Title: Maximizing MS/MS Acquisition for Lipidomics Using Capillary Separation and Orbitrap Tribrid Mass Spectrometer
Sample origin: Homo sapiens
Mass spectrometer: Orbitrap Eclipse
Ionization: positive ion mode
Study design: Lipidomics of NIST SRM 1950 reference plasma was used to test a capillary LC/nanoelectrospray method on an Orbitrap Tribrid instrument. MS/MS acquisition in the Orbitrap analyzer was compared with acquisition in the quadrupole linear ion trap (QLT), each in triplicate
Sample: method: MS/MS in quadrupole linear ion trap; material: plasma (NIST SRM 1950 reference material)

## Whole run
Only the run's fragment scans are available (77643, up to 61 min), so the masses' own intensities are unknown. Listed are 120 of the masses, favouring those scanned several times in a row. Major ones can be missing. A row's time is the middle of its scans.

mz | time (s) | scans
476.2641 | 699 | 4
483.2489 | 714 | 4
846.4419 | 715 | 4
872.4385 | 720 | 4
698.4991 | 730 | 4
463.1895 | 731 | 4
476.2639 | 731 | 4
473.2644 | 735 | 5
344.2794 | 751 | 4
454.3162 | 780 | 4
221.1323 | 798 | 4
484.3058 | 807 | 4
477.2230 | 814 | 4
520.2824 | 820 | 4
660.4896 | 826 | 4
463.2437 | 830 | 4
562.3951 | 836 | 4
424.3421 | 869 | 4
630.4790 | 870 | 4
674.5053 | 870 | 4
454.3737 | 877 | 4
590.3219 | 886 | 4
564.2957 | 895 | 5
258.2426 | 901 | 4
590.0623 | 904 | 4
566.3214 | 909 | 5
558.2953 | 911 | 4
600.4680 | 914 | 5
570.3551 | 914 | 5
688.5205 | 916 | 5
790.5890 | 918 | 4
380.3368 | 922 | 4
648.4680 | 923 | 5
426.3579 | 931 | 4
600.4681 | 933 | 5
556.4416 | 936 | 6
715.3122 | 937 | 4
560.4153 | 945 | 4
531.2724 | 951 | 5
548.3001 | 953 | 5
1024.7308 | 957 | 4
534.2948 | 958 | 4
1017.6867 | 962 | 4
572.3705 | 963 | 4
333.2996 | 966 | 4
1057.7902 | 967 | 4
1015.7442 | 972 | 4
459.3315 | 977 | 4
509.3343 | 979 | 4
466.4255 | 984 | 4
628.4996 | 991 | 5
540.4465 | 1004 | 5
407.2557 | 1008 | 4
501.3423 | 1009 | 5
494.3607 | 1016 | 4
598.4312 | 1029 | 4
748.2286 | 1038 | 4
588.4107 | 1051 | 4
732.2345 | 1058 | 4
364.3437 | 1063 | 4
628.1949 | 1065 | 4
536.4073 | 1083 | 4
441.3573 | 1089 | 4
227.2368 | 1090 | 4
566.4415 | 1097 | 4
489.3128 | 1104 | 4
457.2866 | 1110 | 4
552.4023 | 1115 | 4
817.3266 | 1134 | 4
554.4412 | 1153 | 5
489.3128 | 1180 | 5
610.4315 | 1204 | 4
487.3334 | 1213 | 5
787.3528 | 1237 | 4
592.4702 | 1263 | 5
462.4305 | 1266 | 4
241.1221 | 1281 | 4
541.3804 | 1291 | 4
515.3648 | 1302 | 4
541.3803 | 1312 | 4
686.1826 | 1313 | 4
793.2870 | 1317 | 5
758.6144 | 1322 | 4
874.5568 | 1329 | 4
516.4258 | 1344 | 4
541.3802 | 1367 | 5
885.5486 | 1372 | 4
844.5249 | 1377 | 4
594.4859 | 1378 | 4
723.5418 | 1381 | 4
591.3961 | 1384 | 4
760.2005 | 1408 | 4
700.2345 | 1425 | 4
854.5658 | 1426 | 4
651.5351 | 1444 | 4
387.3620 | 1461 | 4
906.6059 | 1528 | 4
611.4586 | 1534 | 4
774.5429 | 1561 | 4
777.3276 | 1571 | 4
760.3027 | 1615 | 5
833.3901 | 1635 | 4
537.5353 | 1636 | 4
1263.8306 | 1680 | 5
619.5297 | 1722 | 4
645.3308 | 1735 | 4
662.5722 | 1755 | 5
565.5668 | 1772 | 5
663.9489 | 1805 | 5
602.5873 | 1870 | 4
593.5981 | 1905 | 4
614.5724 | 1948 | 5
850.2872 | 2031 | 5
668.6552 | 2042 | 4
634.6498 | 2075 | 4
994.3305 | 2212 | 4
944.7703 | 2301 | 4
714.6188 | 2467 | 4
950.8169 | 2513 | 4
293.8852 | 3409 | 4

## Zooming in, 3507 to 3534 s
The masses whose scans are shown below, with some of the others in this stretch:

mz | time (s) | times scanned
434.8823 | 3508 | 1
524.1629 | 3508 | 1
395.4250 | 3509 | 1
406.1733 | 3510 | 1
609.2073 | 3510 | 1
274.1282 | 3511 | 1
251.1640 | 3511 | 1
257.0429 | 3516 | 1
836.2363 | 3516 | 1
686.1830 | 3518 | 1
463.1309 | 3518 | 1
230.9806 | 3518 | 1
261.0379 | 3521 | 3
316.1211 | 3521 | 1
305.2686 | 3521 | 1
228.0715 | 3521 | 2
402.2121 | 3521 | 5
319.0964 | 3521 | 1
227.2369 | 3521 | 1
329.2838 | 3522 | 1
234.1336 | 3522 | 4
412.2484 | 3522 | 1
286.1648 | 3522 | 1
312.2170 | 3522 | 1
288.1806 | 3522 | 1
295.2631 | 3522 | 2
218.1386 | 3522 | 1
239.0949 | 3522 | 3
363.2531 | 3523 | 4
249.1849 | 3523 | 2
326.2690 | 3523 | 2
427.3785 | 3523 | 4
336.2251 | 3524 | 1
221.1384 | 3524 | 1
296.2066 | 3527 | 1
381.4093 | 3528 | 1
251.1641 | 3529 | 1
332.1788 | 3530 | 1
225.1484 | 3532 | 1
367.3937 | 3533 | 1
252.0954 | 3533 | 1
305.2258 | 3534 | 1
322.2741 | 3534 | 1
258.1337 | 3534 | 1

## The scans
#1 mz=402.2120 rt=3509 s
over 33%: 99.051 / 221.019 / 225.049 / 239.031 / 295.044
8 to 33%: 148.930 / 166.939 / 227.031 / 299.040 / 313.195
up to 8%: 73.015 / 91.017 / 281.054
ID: Likely siloxane background ion. A better scan would help confirm this.

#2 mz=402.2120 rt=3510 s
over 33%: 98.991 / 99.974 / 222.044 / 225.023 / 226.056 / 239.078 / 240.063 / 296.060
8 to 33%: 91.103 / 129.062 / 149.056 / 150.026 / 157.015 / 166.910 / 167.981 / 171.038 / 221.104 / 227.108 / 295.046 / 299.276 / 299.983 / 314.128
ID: Likely siloxane background ion. A better scan would help confirm this.

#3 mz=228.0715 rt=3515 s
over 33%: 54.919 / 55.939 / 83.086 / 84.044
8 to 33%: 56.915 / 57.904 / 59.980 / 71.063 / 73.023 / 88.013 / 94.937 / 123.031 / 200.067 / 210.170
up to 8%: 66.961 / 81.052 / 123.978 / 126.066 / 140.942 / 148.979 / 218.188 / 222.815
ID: Unassigned.

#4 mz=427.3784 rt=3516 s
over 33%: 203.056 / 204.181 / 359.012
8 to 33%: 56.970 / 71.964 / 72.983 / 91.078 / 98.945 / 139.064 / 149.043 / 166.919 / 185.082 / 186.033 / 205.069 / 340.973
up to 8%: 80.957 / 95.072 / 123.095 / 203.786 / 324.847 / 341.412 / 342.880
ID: Ion formula C26H51O4+; adduct and structure open. A better scan would help confirm this. Some main peaks are unassigned, so the spectrum may be mixed.

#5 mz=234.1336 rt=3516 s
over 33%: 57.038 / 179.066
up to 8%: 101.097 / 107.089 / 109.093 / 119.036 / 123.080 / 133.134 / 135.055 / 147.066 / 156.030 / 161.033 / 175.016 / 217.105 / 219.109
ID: Tentative composition C10H20NO5+. Some main peaks are unassigned, so the spectrum may be mixed.

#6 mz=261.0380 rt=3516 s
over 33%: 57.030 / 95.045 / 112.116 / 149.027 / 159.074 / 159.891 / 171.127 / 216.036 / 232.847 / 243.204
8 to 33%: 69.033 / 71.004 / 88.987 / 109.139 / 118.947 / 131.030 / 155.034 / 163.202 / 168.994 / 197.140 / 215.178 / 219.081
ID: Unassigned.

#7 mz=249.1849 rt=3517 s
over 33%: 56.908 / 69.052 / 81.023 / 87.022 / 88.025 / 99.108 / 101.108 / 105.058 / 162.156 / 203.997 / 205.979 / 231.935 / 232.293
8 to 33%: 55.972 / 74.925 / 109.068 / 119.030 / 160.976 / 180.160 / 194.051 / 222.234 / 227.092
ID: Tentative composition C16H25O2+. A better scan would help confirm this. Some main peaks are unassigned, so the spectrum may be mixed.

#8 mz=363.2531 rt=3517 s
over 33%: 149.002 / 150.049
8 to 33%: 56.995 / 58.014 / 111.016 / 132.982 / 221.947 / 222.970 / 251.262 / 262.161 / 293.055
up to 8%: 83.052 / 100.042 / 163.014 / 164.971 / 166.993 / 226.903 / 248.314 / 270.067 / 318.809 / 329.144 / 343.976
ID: Ion formula C22H35O4+; adduct and structure open. A better scan would help confirm this. Some main peaks are unassigned, so the spectrum may be mixed.

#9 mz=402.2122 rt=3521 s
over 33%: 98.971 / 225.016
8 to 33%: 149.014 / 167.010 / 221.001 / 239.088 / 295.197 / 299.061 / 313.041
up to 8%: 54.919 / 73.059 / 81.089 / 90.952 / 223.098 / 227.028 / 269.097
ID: Likely siloxane background ion. A better scan would help confirm this.

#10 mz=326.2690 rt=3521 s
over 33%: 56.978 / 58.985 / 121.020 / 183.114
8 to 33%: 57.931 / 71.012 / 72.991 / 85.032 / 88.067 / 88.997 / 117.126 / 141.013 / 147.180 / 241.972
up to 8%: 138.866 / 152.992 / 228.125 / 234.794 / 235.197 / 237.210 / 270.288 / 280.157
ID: Tentative composition C19H36NO3+. Some main peaks are unassigned, so the spectrum may be mixed.

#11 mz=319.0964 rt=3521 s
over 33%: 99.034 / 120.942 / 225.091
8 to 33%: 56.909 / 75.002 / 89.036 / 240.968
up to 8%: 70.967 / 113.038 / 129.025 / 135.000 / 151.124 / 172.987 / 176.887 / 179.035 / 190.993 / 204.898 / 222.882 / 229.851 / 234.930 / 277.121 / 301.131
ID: Tentative composition C20H15O4+. Some main peaks are unassigned, so the spectrum may be mixed.

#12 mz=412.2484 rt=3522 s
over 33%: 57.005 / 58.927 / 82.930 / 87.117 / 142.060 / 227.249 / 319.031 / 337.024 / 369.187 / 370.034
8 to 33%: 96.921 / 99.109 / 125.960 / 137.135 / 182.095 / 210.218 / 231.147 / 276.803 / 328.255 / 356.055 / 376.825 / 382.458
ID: Tentative composition C25H34NO4+. Some main peaks are unassigned, so the spectrum may be mixed.

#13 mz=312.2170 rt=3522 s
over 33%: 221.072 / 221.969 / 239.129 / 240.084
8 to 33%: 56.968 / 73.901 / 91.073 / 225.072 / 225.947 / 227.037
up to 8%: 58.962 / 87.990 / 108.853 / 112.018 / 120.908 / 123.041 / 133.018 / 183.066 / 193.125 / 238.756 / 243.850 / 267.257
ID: Tentative composition C17H30NO4+. Some main peaks are unassigned, so the spectrum may be mixed.

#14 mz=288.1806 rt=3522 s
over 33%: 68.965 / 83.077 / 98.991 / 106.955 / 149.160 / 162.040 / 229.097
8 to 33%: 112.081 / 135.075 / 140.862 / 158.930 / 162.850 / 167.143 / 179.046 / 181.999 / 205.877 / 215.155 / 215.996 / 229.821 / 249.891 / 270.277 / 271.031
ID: Tentative composition C14H26NO5+. Some main peaks are unassigned, so the spectrum may be mixed.

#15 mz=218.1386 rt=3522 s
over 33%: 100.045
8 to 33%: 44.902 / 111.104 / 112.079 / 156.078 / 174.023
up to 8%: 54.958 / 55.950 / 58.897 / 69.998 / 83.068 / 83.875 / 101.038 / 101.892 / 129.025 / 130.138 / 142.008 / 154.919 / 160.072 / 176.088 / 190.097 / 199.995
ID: Tentative composition C10H20NO4+. Some main peaks are unassigned, so the spectrum may be mixed.

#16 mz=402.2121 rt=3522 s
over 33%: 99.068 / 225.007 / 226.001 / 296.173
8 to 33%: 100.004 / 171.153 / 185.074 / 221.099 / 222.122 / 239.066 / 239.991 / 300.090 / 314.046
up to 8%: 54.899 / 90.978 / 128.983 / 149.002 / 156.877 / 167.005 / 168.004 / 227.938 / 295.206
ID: Likely siloxane background ion. A better scan would help confirm this.

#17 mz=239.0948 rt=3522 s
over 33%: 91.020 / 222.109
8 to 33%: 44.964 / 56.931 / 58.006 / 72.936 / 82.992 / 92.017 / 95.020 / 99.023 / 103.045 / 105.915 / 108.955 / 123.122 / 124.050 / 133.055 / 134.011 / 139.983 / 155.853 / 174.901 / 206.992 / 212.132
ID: No annotation.

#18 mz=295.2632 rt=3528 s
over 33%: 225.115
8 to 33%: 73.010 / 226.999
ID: Tentative composition C19H35O2+. Some main peaks are unassigned, so the spectrum may be mixed.

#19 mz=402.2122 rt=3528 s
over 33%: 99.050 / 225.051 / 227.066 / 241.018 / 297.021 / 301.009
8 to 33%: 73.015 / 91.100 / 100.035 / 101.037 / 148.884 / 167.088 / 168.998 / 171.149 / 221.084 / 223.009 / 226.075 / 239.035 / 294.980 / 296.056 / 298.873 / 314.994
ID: Likely siloxane background ion. A better scan would help confirm this.

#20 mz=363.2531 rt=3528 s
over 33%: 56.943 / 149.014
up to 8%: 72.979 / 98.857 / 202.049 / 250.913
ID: Ion formula C22H35O4+; adduct and structure open. A better scan would help confirm this. Some main peaks are unassigned, so the spectrum may be mixed.

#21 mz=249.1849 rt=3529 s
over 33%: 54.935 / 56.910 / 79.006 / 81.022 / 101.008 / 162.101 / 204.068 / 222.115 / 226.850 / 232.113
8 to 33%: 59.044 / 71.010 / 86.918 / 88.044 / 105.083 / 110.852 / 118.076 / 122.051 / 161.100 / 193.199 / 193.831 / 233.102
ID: Tentative composition C16H25O2+. The call may need more than this one scan. Some main peaks are unassigned, so the spectrum may be mixed.

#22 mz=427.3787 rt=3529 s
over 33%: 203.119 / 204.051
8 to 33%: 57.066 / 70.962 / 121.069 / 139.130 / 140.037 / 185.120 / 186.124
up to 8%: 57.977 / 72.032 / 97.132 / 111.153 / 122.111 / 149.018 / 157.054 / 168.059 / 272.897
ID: Ion formula C26H51O4+; adduct and structure open. A better scan would help confirm this. Some main peaks are unassigned, so the spectrum may be mixed.

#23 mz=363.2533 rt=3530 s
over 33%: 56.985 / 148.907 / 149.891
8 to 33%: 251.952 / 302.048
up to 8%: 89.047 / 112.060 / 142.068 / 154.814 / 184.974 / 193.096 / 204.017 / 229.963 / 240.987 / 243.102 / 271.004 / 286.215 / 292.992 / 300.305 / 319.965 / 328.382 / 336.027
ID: Ion formula C22H35O4+; adduct and structure open. A better scan would help confirm this. Some main peaks are unassigned, so the spectrum may be mixed.

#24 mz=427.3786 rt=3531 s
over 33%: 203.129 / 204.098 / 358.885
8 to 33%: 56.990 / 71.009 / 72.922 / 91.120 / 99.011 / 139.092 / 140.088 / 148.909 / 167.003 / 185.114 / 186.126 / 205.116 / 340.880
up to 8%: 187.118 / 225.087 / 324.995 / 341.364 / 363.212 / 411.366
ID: Ion formula C26H51O4+; adduct and structure open. A better scan would help confirm this. Some main peaks are unassigned, so the spectrum may be mixed.

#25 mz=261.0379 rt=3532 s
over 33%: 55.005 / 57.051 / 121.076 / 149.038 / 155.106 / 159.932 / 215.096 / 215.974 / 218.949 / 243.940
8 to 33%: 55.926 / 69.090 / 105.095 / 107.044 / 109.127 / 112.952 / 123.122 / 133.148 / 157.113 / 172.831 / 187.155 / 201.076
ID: No confident match or formula.

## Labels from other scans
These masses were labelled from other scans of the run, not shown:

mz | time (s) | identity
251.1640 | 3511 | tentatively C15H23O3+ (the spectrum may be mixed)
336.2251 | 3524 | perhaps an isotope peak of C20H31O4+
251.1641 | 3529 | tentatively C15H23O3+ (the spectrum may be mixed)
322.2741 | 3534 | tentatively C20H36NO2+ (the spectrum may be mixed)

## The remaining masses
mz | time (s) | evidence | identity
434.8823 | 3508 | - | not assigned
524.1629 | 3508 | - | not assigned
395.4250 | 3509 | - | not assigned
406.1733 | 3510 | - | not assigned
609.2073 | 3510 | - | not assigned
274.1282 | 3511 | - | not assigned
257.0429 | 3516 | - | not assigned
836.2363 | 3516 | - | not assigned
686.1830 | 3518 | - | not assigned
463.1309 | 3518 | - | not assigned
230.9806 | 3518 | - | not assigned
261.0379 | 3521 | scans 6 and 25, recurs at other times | not assigned (perhaps background, or a peak's tail)
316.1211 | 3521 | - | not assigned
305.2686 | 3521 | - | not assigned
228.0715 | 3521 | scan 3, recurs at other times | not assigned (perhaps background, or a peak's tail)
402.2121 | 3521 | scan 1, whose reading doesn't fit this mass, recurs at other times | not assigned (perhaps background, or a peak's tail)
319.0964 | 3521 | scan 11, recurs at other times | tentatively C20H15O4+ (the spectrum may be mixed) (perhaps background, or a peak's tail)
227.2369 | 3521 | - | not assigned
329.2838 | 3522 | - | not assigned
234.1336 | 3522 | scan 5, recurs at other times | tentatively C10H20NO5+ (the spectrum may be mixed) (perhaps background, or a peak's tail)
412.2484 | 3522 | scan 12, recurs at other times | tentatively C25H34NO4+ (the spectrum may be mixed) (perhaps background, or a peak's tail)
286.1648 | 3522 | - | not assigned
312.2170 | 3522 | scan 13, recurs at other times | tentatively C17H30NO4+ (the spectrum may be mixed) (perhaps background, or a peak's tail)
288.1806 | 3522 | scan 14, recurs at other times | tentatively C14H26NO5+ (the spectrum may be mixed) (perhaps background, or a peak's tail)
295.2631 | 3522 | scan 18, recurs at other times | tentatively C19H35O2+ (the spectrum may be mixed) (perhaps background, or a peak's tail)
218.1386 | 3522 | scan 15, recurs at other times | tentatively C10H20NO4+ (the spectrum may be mixed) (perhaps background, or a peak's tail)
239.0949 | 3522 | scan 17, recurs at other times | not assigned (perhaps background, or a peak's tail)
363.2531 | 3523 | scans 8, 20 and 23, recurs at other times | probably C22H35O4+ (the spectrum may be mixed) (perhaps background, or a peak's tail)
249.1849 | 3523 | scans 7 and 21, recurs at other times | tentatively C16H25O2+ (the spectrum may be mixed) (perhaps background, or a peak's tail)
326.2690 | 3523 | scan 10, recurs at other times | tentatively C19H36NO3+ (the spectrum may be mixed) (perhaps background, or a peak's tail)
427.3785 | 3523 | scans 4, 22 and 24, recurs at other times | probably C26H51O4+ (the spectrum may be mixed) (perhaps background, or a peak's tail)
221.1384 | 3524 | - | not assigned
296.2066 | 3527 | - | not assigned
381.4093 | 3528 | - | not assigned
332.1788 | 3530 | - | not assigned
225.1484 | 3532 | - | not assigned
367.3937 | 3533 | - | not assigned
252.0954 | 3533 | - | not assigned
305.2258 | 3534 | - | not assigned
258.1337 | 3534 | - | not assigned